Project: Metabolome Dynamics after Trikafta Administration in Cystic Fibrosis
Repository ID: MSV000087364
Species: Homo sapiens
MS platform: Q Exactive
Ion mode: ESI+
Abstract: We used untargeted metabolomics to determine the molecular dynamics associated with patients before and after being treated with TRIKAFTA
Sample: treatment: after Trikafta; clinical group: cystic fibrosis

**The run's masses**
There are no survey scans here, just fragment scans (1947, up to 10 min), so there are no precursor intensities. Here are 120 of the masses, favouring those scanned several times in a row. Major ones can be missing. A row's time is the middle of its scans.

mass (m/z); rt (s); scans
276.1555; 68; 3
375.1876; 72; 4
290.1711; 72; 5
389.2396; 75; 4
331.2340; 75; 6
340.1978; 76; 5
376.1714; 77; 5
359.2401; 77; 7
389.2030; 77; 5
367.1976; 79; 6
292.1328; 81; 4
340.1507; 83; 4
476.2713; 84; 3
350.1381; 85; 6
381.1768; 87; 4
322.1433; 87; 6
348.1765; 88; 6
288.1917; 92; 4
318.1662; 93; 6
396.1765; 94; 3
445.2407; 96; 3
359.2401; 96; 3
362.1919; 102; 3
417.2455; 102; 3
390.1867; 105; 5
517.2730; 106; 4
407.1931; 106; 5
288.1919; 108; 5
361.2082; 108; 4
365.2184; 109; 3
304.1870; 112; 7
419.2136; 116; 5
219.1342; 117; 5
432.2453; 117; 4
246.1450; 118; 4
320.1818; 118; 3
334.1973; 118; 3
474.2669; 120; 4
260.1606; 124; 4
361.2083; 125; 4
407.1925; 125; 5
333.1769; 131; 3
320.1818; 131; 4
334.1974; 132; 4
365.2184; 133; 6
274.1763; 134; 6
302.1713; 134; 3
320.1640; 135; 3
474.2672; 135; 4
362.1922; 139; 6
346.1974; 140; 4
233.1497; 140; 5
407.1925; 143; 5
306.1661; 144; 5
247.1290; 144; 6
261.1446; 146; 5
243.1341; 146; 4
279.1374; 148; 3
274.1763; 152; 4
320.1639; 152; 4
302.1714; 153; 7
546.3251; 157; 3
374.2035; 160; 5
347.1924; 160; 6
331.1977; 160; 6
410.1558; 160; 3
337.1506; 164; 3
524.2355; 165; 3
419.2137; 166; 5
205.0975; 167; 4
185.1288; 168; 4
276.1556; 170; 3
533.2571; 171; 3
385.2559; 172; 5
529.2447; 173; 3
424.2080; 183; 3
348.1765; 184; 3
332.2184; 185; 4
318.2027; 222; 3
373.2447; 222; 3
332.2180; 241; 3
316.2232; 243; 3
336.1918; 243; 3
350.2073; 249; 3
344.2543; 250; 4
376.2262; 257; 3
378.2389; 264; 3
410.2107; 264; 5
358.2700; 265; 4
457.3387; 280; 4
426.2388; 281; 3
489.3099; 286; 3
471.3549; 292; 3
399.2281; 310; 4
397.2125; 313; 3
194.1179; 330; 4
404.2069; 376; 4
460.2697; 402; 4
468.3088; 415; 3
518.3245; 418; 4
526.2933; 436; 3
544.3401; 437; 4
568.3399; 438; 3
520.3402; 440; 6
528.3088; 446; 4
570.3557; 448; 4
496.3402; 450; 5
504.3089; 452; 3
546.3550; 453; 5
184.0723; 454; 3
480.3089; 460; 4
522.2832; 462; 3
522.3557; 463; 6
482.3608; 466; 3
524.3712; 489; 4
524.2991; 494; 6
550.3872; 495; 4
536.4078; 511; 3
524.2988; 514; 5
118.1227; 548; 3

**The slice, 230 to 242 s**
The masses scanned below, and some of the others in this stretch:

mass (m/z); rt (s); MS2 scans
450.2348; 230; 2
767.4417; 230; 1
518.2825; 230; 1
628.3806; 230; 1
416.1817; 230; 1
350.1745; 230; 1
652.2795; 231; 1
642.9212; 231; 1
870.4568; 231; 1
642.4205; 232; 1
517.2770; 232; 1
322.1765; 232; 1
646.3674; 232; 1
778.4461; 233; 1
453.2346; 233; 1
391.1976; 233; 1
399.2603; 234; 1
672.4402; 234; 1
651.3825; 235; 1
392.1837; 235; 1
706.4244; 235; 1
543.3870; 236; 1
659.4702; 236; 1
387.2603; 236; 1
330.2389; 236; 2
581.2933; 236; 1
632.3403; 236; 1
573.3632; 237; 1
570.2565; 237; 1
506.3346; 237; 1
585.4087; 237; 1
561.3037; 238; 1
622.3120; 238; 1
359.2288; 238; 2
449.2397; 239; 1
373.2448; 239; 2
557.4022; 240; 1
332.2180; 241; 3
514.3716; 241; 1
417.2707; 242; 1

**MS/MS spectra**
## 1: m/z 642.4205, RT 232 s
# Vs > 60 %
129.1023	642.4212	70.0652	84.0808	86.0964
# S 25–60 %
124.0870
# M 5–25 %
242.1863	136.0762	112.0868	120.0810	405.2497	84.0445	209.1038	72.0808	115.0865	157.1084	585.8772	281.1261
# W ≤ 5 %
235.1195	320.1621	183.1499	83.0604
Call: By mass alone: 157.1084 C6H13N4O+, 136.0762 C8H10NO+, 129.1023 C6H13N2O+, 124.0870 C6H10N3+, 120.0810 C8H10N+, 115.0865 C5H11N2O+, 112.0868 C5H10N3+, 86.0964 C5H12N+, 84.0808 C5H10N+, 84.0445 C4H6NO+, 72.0808 C4H10N+, 70.0652 C4H8N+. Commonly read as 86.0964 (leucine or isoleucine immonium), 84.0808 (lysine or pipecolate immonium), 70.0652 (proline immonium), though other structures fit. Tentative formulas, best first: C33H57N5NaO6+ 0.10. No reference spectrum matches.

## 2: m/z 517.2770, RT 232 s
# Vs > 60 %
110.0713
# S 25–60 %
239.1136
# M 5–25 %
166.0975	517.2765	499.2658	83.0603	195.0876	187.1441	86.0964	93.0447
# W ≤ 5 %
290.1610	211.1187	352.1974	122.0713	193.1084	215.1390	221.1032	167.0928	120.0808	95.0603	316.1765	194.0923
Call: Likely formula C25H36N6O6 ([M+H]+, ion C25H37N6O6+). Confidence 0.98.
Assigned peaks: 517.2765 = C25H37N6O6+ precursor; 499.2658 = C25H35N6O5+ (loss of H2O); 290.1610 = C14H20N5O2+; 239.1136 = C10H15N4O3+; 211.1187 = C9H15N4O2+; 195.0876 = C8H11N4O2+; 187.1441 = C9H19N2O2+; 166.0975 = C8H12N3O+; 110.0713 = C5H8N3+; 93.0447 = C5H5N2+; 86.0964 = C5H12N+; 83.0603 = C4H7N2+

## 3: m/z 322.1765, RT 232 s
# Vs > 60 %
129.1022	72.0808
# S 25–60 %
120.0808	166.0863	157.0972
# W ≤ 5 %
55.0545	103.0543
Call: Tentatively Val-Gly-Phe, CC(C)C(N)C(=O)NCC(=O)NC(Cc1ccccc1)C(=O)O or a related isomer (C16H23N3O4, [M+H]+). Confidence 0.68.
Assigned peaks: 166.0863 = C9H12NO2+ (loss of C7H12N2O2); 157.0972 = C7H13N2O2+ (loss of C9H11NO2); 129.1022 = C6H13N2O+ (loss of C10H11NO3); 120.0808 = C8H10N+; 72.0808 = C4H10N+

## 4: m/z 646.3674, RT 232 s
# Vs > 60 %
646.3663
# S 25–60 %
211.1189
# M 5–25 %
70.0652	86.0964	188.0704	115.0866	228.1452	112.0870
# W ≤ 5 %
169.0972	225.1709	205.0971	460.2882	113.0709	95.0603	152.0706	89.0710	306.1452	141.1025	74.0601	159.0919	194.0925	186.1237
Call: Best ion formula, uncertain: C30H48N9O7+. Confidence 0.67.
Ranked candidates for C30H47N9O7 [M+H]+: CCC(C)C(NC(=O)C(C)NC(=O)C(N)CCCNC(=N)N)C(=O)NC(C(=O)NC(Cc1c[nH]c2ccccc12)C(=O)O)C(C)O (in silico), p=0.11; none of these, p=0.89
Assigned peaks: 646.3663 = C30H48N9O7+ precursor; 460.2882 = C19H38N7O6+ (loss of C11H10N2O); 228.1452 = C9H18N5O2+; 225.1709 = C11H21N4O+; 211.1189 = C9H15N4O2+; 205.0971 = C11H13N2O2+; 194.0925 = C9H12N3O2+; 188.0704 = C11H10NO2+; 186.1237 = C8H16N3O2+; 169.0972 = C8H13N2O2+; 159.0919 = C10H11N2+; 152.0706 = C8H10NO2+; 141.1025 = C7H13N2O+; 115.0866 = C5H11N2O+; 113.0709 = C5H9N2O+; 112.0870 = C5H10N3+; 95.0603 = C5H7N2+; 89.0710 = C3H9N2O+; 86.0964 = C5H12N+; 74.0601 = C3H8NO+; 70.0652 = C4H8N+

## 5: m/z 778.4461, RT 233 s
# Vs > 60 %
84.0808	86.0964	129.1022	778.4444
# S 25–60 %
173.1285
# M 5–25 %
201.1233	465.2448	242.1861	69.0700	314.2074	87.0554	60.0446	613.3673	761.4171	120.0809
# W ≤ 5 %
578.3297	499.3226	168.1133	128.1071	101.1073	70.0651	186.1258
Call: Best ion formula, uncertain: C36H60N9O10+. Confidence 0.83.
Ranked candidates for C36H59N9O10 [M+H]+: CC(C)CC(N)C(=O)NC(CCC(N)=O)C(=O)NC(C)C(=O)NC(Cc1ccccc1)C(=O)NC(CCCCN)C(=O)NC(C)C(=O)NC(C(=O)O)C(C)O, p=0.06; CCC(C)C(NC(=O)C(CCC(=O)O)NC(=O)C(CCCCN)NC(=O)C(Cc1ccccc1)NC(=O)C(N)CCCCN)C(=O)NC(CC(N)=O)C(=O)O (in silico), p=0.05; CC(C)CC(NC(=O)C(Cc1ccccc1)NC(=O)CNC(=O)C(CCCCN)NC(=O)C(N)CCC(=O)O)C(=O)NCC(=O)NC(CCCCN)C(=O)O, p=0.04; none of these, p=0.85
Assigned peaks: 778.4444 = C36H60N9O10+ precursor; 761.4171 = C36H57N8O10+ (loss of NH3); 613.3673 = C27H49N8O8+ (loss of C9H11NO2); 578.3297 = C27H44N7O7+; 314.2074 = C15H28N3O4+; 242.1861 = C12H24N3O2+; 201.1233 = C9H17N2O3+; 173.1285 = C8H17N2O2+; 168.1133 = C8H14N3O+; 129.1022 = C6H13N2O+; 128.1071 = C7H14NO+; 120.0809 = C8H10N+; 87.0554 = C3H7N2O+; 86.0964 = C5H12N+; 84.0808 = C5H10N+; 69.0700 = C5H9+; 60.0446 = C2H6NO+

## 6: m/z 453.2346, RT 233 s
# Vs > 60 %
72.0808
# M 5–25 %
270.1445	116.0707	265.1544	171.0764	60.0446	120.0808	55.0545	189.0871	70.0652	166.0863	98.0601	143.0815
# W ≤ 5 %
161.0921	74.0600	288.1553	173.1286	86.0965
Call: Likely formula C21H32N4O7 ([M+H]+, ion C21H33N4O7+). Confidence 0.99.
Ranked candidates for C21H32N4O7 [M+H]+: CC(C)C(NC(=O)C(NC(=O)C(N)CO)C(C)O)C(=O)NC(Cc1ccccc1)C(=O)O (in silico), p=0.20; none of these, p=0.80
Assigned peaks: 270.1445 = C12H20N3O4+ (loss of C9H13NO3); 265.1544 = C14H21N2O3+ (loss of C7H12N2O4); 189.0871 = C7H13N2O4+; 171.0764 = C7H11N2O3+; 166.0863 = C9H12NO2+; 161.0921 = C6H13N2O3+; 143.0815 = C6H11N2O2+; 120.0808 = C8H10N+; 116.0707 = C5H10NO2+; 98.0601 = C5H8NO+; 74.0600 = C3H8NO+; 72.0808 = C4H10N+; 70.0652 = C4H8N+; 60.0446 = C2H6NO+; 55.0545 = C4H7+

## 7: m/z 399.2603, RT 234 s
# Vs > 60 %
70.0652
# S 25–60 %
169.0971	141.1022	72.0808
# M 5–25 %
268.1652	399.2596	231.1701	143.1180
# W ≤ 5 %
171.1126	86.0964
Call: Likely formula C19H34N4O5 ([M+H]+, ion C19H35N4O5+). Confidence 0.98.
Ranked candidates for C19H34N4O5 [M+H]+: CC(C)CC(NC(=O)C(NC(=O)C1CCCN1C(=O)C(C)N)C(C)C)C(=O)O (in silico), p=0.10; CCC(C)C(NC(=O)C(NC(=O)C1CCCN1C(=O)C(C)N)C(C)C)C(=O)O (in silico), p=0.05; none of these, p=0.85
Assigned peaks: 399.2596 = C19H35N4O5+ precursor; 268.1652 = C13H22N3O3+ (loss of C6H13NO2); 231.1701 = C11H23N2O3+ (loss of C8H12N2O2); 169.0971 = C8H13N2O2+; 143.1180 = C7H15N2O+; 141.1022 = C7H13N2O+; 72.0808 = C4H10N+; 70.0652 = C4H8N+

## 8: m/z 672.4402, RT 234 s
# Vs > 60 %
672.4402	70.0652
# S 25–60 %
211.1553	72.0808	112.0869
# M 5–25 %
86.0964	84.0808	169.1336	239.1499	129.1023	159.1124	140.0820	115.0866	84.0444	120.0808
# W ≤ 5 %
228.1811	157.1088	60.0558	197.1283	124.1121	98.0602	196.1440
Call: By mass alone: 169.1336 C9H17N2O+, 159.1124 C7H15N2O2+, 157.1088 C6H13N4O+, 140.0820 C6H10N3O+, 129.1023 C6H13N2O+, 124.1121 C8H14N+, 120.0808 C8H10N+, 115.0866 C5H11N2O+, 112.0869 C5H10N3+, 98.0602 C5H8NO+, 86.0964 C5H12N+, 84.0808 C5H10N+, 84.0444 C4H6NO+, 72.0808 C4H10N+, 70.0652 C4H8N+. Commonly read as 86.0964 (leucine or isoleucine immonium), 84.0808 (lysine or pipecolate immonium), 70.0652 (proline immonium), though other structures fit. No formula scored well. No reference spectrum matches.

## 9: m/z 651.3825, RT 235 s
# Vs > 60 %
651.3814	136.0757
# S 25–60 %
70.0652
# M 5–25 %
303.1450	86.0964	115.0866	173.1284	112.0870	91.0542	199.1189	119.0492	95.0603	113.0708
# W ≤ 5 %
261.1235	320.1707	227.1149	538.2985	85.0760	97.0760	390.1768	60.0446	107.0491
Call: Best ion formula, uncertain: C30H51N8O8+. Confidence 0.59.
Assigned peaks: 651.3814 = C30H51N8O8+ precursor; 303.1450 = C15H19N4O3+; 261.1235 = C14H17N2O3+; 199.1189 = C8H15N4O2+; 173.1284 = C8H17N2O2+; 136.0757 = C8H10NO+; 119.0492 = C8H7O+; 115.0866 = C5H11N2O+; 113.0708 = C5H9N2O+; 112.0870 = C5H10N3+; 95.0603 = C5H7N2+; 91.0542 = C7H7+; 86.0964 = C5H12N+; 70.0652 = C4H8N+

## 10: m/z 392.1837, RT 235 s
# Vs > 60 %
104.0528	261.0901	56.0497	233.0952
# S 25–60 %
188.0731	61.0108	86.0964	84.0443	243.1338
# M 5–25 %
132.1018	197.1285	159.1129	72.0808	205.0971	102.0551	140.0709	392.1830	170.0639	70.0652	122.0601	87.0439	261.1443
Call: Tentatively Met-Glu-Leu, CSCCC(N)C(=O)NC(CCC(=O)O)C(=O)NC(CC(C)C)C(=O)O or a related isomer (C16H29N3O6S, [M+H]+). Confidence 0.50.
Ranked candidates for C16H29N3O6S [M+H]+: Met-Glu-Leu, CSCCC(N)C(=O)NC(CCC(=O)O)C(=O)NC(CC(C)C)C(=O)O, p=0.08; Met-Glu-Ile, CCC(C)C(NC(=O)C(CCC(=O)O)NC(=O)C(N)CCSC)C(=O)O, p=0.06; none of these, p=0.86
Assigned peaks: 392.1830 = C16H30N3O6S+ precursor; 261.1443 = C11H21N2O5+ (loss of C5H9NOS); 261.0901 = C10H17N2O4S+ (loss of C6H13NO2); 243.1338 = C11H19N2O4+ (loss of C5H11NO2S); 233.0952 = C9H17N2O3S+ (loss of C7H13NO3); 205.0971 = C11H13N2O2+; 197.1285 = C10H17N2O2+ (loss of C6H13NO4S); 188.0731 = C8H14NO2S+; 170.0639 = C8H12NOS+; 159.1129 = C7H15N2O2+; 140.0709 = C7H10NO2+; 132.1018 = C6H14NO2+; 122.0601 = C7H8NO+; 104.0528 = C4H10NS+; 102.0551 = C4H8NO2+; 87.0439 = C4H7O2+; 86.0964 = C5H12N+; 84.0443 = C4H6NO+; 72.0808 = C4H10N+; 70.0652 = C4H8N+; 61.0108 = C2H5S+; 56.0497 = C3H6N+

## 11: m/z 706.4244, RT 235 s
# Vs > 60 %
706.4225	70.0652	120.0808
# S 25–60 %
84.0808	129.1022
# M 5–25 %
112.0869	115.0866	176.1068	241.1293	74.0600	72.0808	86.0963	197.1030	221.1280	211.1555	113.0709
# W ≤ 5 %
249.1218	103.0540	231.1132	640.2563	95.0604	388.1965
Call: By mass alone: 129.1022 C6H13N2O+, 120.0808 C8H10N+, 115.0866 C5H11N2O+, 113.0709 C5H9N2O+, 112.0869 C5H10N3+, 103.0540 C8H7+, 86.0963 C5H12N+, 84.0808 C5H10N+, 74.0600 C3H8NO+, 72.0808 C4H10N+, 70.0652 C4H8N+. Commonly read as 120.0808 (phenylalanine immonium), 84.0808 (lysine or pipecolate immonium), 70.0652 (proline immonium), though other structures fit. No formula scored well. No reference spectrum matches.

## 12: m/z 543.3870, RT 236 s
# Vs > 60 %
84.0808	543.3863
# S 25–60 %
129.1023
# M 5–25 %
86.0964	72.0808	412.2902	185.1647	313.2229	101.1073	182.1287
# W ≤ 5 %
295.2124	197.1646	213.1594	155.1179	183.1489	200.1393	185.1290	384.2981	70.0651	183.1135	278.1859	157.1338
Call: Likely formula C26H50N6O6 ([M+H]+, ion C26H51N6O6+). Confidence 0.79.
Ranked candidates for C26H50N6O6 [M+H]+: CC(C)CC(NC(=O)C(N)CCCCN)C(=O)NC(C(=O)NC(CC(C)C)C(=O)NC(C)C(=O)O)C(C)C, p=0.08; CC(C)CC(NC(=O)C(N)CCCCN)C(=O)NC(CC(C)C)C(=O)NC(CC(C)C)C(=O)NCC(=O)O, p=0.07; CCC(C)C(NC(=O)C(C)NC(=O)C(N)CCCCN)C(=O)NC(CC(C)C)C(=O)NC(C(=O)O)C(C)C (in silico), p=0.04; none of these, p=0.81
Assigned peaks: 543.3863 = C26H51N6O6+ precursor; 313.2229 = C15H29N4O3+; 213.1594 = C11H21N2O2+; 197.1646 = C11H21N2O+; 185.1647 = C10H21N2O+; 182.1287 = C9H16N3O+; 129.1023 = C6H13N2O+; 101.1073 = C5H13N2+; 86.0964 = C5H12N+; 84.0808 = C5H10N+; 72.0808 = C4H10N+

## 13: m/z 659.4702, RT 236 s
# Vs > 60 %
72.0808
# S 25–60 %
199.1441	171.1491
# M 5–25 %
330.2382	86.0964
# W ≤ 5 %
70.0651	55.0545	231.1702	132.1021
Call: Composition C32H63N6O8+; not identified further. Confidence 1.00.
Ranked candidates for C16H31N3O4 [2M+H]+: Val-Val-Ile, CCC(C)C(NC(=O)C(NC(=O)C(N)C(C)C)C(C)C)C(=O)O, p=0.06; Val-Val-Leu, CC(C)CC(NC(=O)C(NC(=O)C(N)C(C)C)C(C)C)C(=O)O, p=0.06; none of these, p=0.88
Assigned peaks: 330.2382 = C16H32N3O4+; 199.1441 = C10H19N2O2+; 171.1491 = C9H19N2O+; 86.0964 = C5H12N+; 72.0808 = C4H10N+; 70.0651 = C4H8N+; 55.0545 = C4H7+

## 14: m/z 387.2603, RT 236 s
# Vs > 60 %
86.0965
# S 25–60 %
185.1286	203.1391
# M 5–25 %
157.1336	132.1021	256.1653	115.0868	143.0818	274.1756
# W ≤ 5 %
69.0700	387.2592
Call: Likely formula C18H34N4O5 ([M+H]+, ion C18H35N4O5+). Confidence 0.96. Class: Polypeptides.
Ranked candidates for C18H34N4O5 [M+H]+: CCC(C)C(N)C(=O)NC(C)C(=O)NC(C)C(=O)NC(C(=O)O)C(C)CC, p=0.05; CC(C)CC(N)C(=O)NC(C)C(=O)NC(C)C(=O)NC(CC(C)C)C(=O)O (in silico), p=0.04; CC(C)CC(NC(=O)C(C)NC(=O)C(CC(C)C)NC(=O)C(C)N)C(=O)O, p=0.04; none of these, p=0.87
Assigned peaks: 387.2592 = C18H35N4O5+ precursor; 274.1756 = C12H24N3O4+ (loss of C6H11NO); 256.1653 = C12H22N3O3+ (loss of C6H13NO2); 203.1391 = C9H19N2O3+ (loss of C9H16N2O2); 185.1286 = C9H17N2O2+; 157.1336 = C8H17N2O+; 143.0818 = C6H11N2O2+; 132.1021 = C6H14NO2+; 115.0868 = C5H11N2O+; 86.0965 = C5H12N+; 69.0700 = C5H9+

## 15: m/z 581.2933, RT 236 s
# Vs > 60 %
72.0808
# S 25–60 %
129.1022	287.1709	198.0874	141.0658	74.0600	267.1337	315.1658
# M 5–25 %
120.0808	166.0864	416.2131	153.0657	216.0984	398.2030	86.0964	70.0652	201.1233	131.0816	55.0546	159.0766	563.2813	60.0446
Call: Likely formula C26H40N6O9 ([M+H]+, ion C26H41N6O9+). Confidence 0.71.
Ranked candidates for C26H40N6O9 [M+H]+: CCC(C)C(NC(=O)C(N)CO)C(=O)NCC(=O)NCC(=O)NC(C(=O)NC(Cc1ccccc1)C(=O)O)C(C)O (in silico), p=0.05; CC(C)C(NC(=O)C(CO)NC(=O)C(N)CCC(N)=O)C(=O)NC(C(=O)NC(Cc1ccccc1)C(=O)O)C(C)O (in silico), p=0.04; CCC(C)C(N)C(=O)NC(Cc1ccccc1)C(=O)NC(C(=O)NC(CC(N)=O)C(=O)NC(CO)C(=O)O)C(C)O, p=0.03; none of these, p=0.88
Assigned peaks: 563.2813 = C26H39N6O8+ (loss of H2O); 416.2131 = C17H30N5O7+ (loss of C9H11NO2); 398.2030 = C17H28N5O6+ (loss of C9H13NO3); 287.1709 = C12H23N4O4+; 267.1337 = C13H19N2O4+; 216.0984 = C8H14N3O4+; 201.1233 = C9H17N2O3+; 198.0874 = C8H12N3O3+; 166.0864 = C9H12NO2+; 159.0766 = C6H11N2O3+; 153.0657 = C7H9N2O2+; 141.0658 = C6H9N2O2+; 131.0816 = C5H11N2O2+; 129.1022 = C6H13N2O+; 120.0808 = C8H10N+; 86.0964 = C5H12N+; 74.0600 = C3H8NO+; 72.0808 = C4H10N+; 70.0652 = C4H8N+; 60.0446 = C2H6NO+; 55.0546 = C4H7+

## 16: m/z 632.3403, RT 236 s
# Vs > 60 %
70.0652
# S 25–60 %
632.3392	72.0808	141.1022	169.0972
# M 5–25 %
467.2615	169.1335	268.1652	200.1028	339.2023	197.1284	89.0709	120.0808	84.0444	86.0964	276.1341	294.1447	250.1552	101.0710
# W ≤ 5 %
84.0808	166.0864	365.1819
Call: Likely formula C30H45N7O8 ([M+H]+, ion C30H46N7O8+). Confidence 0.89.
Ranked candidates for C30H45N7O8 [M+H]+: CC(N)C(=O)N1CCCC1C(=O)NC(C(=O)NC(CCC(N)=O)C(=O)NC(C)C(=O)NC(Cc1ccccc1)C(=O)O)C(C)C (in silico), p=0.13; none of these, p=0.87
Assigned peaks: 632.3392 = C30H46N7O8+ precursor; 467.2615 = C21H35N6O6+ (loss of C9H11NO2); 365.1819 = C17H25N4O5+; 294.1447 = C14H20N3O4+; 276.1341 = C14H18N3O3+; 268.1652 = C13H22N3O3+; 250.1552 = C13H20N3O2+; 200.1028 = C8H14N3O3+; 197.1284 = C10H17N2O2+; 169.1335 = C9H17N2O+; 169.0972 = C8H13N2O2+; 166.0864 = C9H12NO2+; 141.1022 = C7H13N2O+; 120.0808 = C8H10N+; 101.0710 = C4H9N2O+; 89.0709 = C3H9N2O+; 86.0964 = C5H12N+; 84.0808 = C5H10N+; 84.0444 = C4H6NO+; 72.0808 = C4H10N+; 70.0652 = C4H8N+

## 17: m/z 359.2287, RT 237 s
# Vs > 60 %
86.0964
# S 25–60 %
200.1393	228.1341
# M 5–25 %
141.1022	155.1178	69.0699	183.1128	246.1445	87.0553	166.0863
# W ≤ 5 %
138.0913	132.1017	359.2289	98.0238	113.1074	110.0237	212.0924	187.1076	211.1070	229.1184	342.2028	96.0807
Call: Tentatively Asn-Leu-Ile, CCC(C)C(NC(=O)C(CC(C)C)NC(=O)C(N)CC(N)=O)C(=O)O or a related isomer (C16H30N4O5, [M+H]+). Confidence 0.52.
Assigned peaks: 359.2289 = C16H31N4O5+ precursor; 246.1445 = C10H20N3O4+ (loss of C6H11NO); 228.1341 = C10H18N3O3+ (loss of C6H13NO2); 200.1393 = C9H18N3O2+ (loss of C7H13NO3); 183.1128 = C9H15N2O2+ (loss of C7H16N2O3); 166.0863 = C9H12NO2+ (loss of C7H19N3O3); 155.1178 = C8H15N2O+; 141.1022 = C7H13N2O+; 138.0913 = C8H12NO+; 87.0553 = C3H7N2O+; 86.0964 = C5H12N+; 69.0699 = C5H9+

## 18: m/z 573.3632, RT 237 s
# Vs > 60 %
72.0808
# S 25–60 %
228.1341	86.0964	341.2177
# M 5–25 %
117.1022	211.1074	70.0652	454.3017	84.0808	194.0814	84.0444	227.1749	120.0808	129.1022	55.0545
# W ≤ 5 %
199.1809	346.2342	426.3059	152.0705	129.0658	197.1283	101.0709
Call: Likely formula C26H48N6O8 ([M+H]+, ion C26H49N6O8+). Confidence 0.93.
Assigned peaks: 454.3017 = C22H40N5O5+ (loss of C4H9NO3); 426.3059 = C20H44NO8+ (loss of C6H5N5); 346.2342 = C16H32N3O5+; 228.1341 = C10H18N3O3+; 227.1749 = C12H23N2O2+; 211.1074 = C10H15N2O3+; 199.1809 = C11H23N2O+; 194.0814 = C10H12NO3+; 129.1022 = C6H13N2O+; 120.0808 = C8H10N+; 117.1022 = C5H13N2O+; 86.0964 = C5H12N+; 84.0808 = C5H10N+; 84.0444 = C4H6NO+; 72.0808 = C4H10N+; 70.0652 = C4H8N+; 55.0545 = C4H7+

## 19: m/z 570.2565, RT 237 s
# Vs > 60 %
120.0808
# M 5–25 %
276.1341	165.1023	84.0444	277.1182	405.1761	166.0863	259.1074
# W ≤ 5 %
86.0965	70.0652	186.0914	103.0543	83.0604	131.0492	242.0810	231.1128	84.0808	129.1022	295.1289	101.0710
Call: Likely formula C28H35N5O8 ([M+H]+, ion C28H36N5O8+). Confidence 1.00.
Ranked candidates for C28H35N5O8 [M+H]+: NC(=O)CCC(NC(=O)C(N)Cc1ccccc1)C(=O)NC(CCC(=O)O)C(=O)NC(Cc1ccccc1)C(=O)O (in silico), p=0.19; none of these, p=0.81
Assigned peaks: 405.1761 = C19H25N4O6+ (loss of C9H11NO2); 277.1182 = C14H17N2O4+; 276.1341 = C14H18N3O3+; 259.1074 = C14H15N2O3+; 166.0863 = C9H12NO2+; 165.1023 = C9H13N2O+; 120.0808 = C8H10N+; 86.0965 = C5H12N+; 84.0444 = C4H6NO+; 70.0652 = C4H8N+

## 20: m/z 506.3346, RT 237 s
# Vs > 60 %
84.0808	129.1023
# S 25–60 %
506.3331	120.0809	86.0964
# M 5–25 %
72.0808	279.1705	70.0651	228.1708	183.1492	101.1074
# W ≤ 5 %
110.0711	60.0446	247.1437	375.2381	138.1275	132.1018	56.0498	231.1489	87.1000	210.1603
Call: Likely formula C26H43N5O5 ([M+H]+, ion C26H44N5O5+). Confidence 0.97. Class: Polypeptides.
Assigned peaks: 506.3331 = C26H44N5O5+ precursor; 279.1705 = C15H23N2O3+; 228.1708 = C11H22N3O2+; 183.1492 = C10H19N2O+; 129.1023 = C6H13N2O+; 120.0809 = C8H10N+; 110.0711 = C5H8N3+; 101.1074 = C5H13N2+; 86.0964 = C5H12N+; 84.0808 = C5H10N+; 72.0808 = C4H10N+; 70.0651 = C4H8N+

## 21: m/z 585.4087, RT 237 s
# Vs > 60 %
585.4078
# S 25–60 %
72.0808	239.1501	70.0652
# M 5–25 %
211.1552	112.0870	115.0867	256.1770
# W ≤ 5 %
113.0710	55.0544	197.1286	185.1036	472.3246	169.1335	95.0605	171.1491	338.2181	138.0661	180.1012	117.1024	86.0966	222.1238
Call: By mass alone: 171.1491 C9H19N2O+, 169.1335 C9H17N2O+, 115.0867 C5H11N2O+, 113.0710 C5H9N2O+, 112.0870 C5H10N3+, 95.0605 C5H7N2+, 72.0808 C4H10N+, 70.0652 C4H8N+, 55.0544 C4H7+. Commonly read as 70.0652 (proline immonium), though other structures fit. No formula scored well. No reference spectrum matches.

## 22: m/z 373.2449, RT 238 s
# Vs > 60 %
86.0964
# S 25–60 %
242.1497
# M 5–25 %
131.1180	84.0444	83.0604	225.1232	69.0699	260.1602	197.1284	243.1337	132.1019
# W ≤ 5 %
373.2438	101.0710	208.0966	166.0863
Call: Tentatively Gln-Leu-Ile, CCC(C)C(NC(=O)C(CC(C)C)NC(=O)C(N)CCC(N)=O)C(=O)O or a related isomer (C17H32N4O5, [M+H]+). Confidence 0.51.
Assigned peaks: 373.2438 = C17H33N4O5+ precursor; 260.1602 = C11H22N3O4+ (loss of C6H11NO); 243.1337 = C11H19N2O4+ (loss of C6H14N2O); 242.1497 = C11H20N3O3+ (loss of C6H13NO2); 225.1232 = C11H17N2O3+ (loss of C6H16N2O2); 197.1284 = C10H17N2O2+ (loss of C7H16N2O3); 132.1019 = C6H14NO2+; 131.1180 = C6H15N2O+; 86.0964 = C5H12N+; 84.0444 = C4H6NO+; 83.0604 = C4H7N2+; 69.0699 = C5H9+

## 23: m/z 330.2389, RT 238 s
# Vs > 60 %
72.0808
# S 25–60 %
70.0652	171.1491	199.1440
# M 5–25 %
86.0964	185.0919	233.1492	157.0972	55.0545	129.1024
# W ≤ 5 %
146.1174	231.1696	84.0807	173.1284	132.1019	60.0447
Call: Likely formula C16H31N3O4 ([M+H]+, ion C16H32N3O4+). Confidence 0.96.
Ranked candidates for C16H31N3O4 [M+H]+: Val-Val-Leu, CC(C)CC(NC(=O)C(NC(=O)C(N)C(C)C)C(C)C)C(=O)O, p=0.29; Val-Val-Ile, CCC(C)C(NC(=O)C(NC(=O)C(N)C(C)C)C(C)C)C(=O)O, p=0.18; none of these, p=0.53
Assigned peaks: 233.1492 = C10H21N2O4+ (loss of C6H11N); 199.1440 = C10H19N2O2+ (loss of C6H13NO2); 185.0919 = C8H13N2O3+ (loss of C8H19NO); 171.1491 = C9H19N2O+ (loss of C7H13NO3); 157.0972 = C7H13N2O2+ (loss of C9H19NO2); 146.1174 = C7H16NO2+ (loss of C9H16N2O2); 129.1024 = C6H13N2O+; 86.0964 = C5H12N+; 72.0808 = C4H10N+; 70.0652 = C4H8N+; 55.0545 = C4H7+

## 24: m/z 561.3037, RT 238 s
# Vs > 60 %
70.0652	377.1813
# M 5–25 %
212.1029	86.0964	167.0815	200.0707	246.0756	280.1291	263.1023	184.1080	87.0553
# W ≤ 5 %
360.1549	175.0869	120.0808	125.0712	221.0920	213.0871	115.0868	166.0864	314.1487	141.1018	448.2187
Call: Best ion formula, uncertain: C27H41N6O7+. Confidence 0.65.
Assigned peaks: 377.1813 = C18H25N4O5+ (loss of C9H16N2O2); 360.1549 = C18H22N3O5+; 280.1291 = C13H18N3O4+; 263.1023 = C13H15N2O4+; 246.0756 = C13H12NO4+; 212.1029 = C9H14N3O3+; 200.0707 = C12H10NO2+; 184.1080 = C8H14N3O2+; 175.0869 = C10H11N2O+; 167.0815 = C8H11N2O2+; 125.0712 = C6H9N2O+; 120.0808 = C8H10N+; 87.0553 = C3H7N2O+; 86.0964 = C5H12N+; 70.0652 = C4H8N+

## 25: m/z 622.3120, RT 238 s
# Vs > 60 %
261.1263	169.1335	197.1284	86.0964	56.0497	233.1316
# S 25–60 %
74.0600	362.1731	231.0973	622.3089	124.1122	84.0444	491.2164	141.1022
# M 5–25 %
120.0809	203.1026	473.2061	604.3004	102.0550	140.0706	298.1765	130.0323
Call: Losses from the precursor: H2O to 604.3004. By mass alone: 169.1335 C9H17N2O+, 141.1022 C7H13N2O+, 140.0706 C7H10NO2+, 124.1122 C8H14N+, 120.0809 C8H10N+, 102.0550 C4H8NO2+, 86.0964 C5H12N+, 84.0444 C4H6NO+, 74.0600 C3H8NO+, 56.0497 C3H6N+. Commonly read as 120.0809 (phenylalanine immonium), 86.0964 (leucine or isoleucine immonium), 84.0444 (glutamate or glutamine fragment), though other structures fit. Tentative formulas, best first: C34H44N3O8+ 0.32. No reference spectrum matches.

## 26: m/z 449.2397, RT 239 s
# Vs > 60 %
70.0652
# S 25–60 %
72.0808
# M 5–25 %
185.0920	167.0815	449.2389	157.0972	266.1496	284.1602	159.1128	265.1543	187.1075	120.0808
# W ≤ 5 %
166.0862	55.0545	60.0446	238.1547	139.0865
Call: Likely formula C22H32N4O6 ([M+H]+, ion C22H33N4O6+). Confidence 1.00. Class: Polypeptides.
Ranked candidates for C22H32N4O6 [M+H]+: CC(C)C(NC(=O)C(CO)NC(=O)C1CCCN1)C(=O)NC(Cc1ccccc1)C(=O)O (in silico), p=0.21; none of these, p=0.79
Assigned peaks: 449.2389 = C22H33N4O6+ precursor; 284.1602 = C13H22N3O4+ (loss of C9H11NO2); 266.1496 = C13H20N3O3+ (loss of C9H13NO3); 265.1543 = C14H21N2O3+ (loss of C8H12N2O3); 187.1075 = C8H15N2O3+; 185.0920 = C8H13N2O3+; 167.0815 = C8H11N2O2+; 166.0862 = C9H12NO2+; 159.1128 = C7H15N2O2+; 157.0972 = C7H13N2O2+; 120.0808 = C8H10N+; 72.0808 = C4H10N+; 70.0652 = C4H8N+

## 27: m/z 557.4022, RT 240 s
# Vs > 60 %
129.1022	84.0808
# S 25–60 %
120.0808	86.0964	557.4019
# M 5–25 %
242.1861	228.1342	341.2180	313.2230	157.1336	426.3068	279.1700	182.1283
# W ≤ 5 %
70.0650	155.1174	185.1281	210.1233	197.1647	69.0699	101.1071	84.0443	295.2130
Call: By mass alone: 157.1336 C8H17N2O+, 129.1022 C6H13N2O+, 120.0808 C8H10N+, 86.0964 C5H12N+, 84.0808 C5H10N+. Commonly read as 120.0808 (phenylalanine immonium), 86.0964 (leucine or isoleucine immonium), 84.0808 (lysine or pipecolate immonium), though other structures fit. Tentative formulas, best first: C27H53N6O6+ 0.16. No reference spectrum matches.

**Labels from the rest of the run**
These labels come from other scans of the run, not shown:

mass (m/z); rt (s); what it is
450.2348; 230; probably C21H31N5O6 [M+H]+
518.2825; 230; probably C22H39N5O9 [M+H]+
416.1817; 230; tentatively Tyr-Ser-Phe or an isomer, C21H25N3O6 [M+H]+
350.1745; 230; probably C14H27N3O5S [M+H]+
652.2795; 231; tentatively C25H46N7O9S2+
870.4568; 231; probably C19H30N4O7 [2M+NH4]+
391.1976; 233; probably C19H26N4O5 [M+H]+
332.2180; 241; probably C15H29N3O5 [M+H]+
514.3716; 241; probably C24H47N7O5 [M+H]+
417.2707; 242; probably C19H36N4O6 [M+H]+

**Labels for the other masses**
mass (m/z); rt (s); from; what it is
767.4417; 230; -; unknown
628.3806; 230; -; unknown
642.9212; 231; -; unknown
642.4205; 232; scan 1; unknown
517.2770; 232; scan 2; probably C25H36N6O6 [M+H]+
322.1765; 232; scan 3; tentatively Val-Gly-Phe or an isomer, C16H23N3O4 [M+H]+
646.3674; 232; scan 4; tentatively C30H48N9O7+
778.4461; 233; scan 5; tentatively C36H60N9O10+
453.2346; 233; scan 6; probably C21H32N4O7 [M+H]+
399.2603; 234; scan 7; probably C19H34N4O5 [M+H]+
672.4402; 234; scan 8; unknown
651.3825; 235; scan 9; tentatively C30H51N8O8+
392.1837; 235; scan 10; tentatively Met-Glu-Leu or an isomer, C16H29N3O6S [M+H]+
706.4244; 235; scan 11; unknown
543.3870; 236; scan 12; probably C26H50N6O6 [M+H]+
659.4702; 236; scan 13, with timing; probably [2M+H]+ of the molecule that gives 330.2389 (C16H31N3O4)
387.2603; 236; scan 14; probably C18H34N4O5 [M+H]+
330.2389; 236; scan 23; probably C16H31N3O4 [M+H]+
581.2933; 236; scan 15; probably C26H40N6O9 [M+H]+
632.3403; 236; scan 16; probably C30H45N7O8 [M+H]+
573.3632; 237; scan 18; probably C26H48N6O8 [M+H]+
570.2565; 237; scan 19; probably C28H35N5O8 [M+H]+
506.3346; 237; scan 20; probably C26H43N5O5 [M+H]+
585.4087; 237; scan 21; unknown
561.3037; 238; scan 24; tentatively C27H41N6O7+
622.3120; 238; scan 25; unknown
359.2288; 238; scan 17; tentatively Asn-Leu-Ile or an isomer, C16H30N4O5 [M+H]+
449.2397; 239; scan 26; probably C22H32N4O6 [M+H]+
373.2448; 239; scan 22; tentatively Gln-Leu-Ile or an isomer, C17H32N4O5 [M+H]+
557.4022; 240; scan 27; unknown

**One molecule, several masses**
- At 236 s, 2 masses probably come from one molecule, C16H31N3O4: 330.2389 [M+H]+ and 659.4702 [2M+H]+.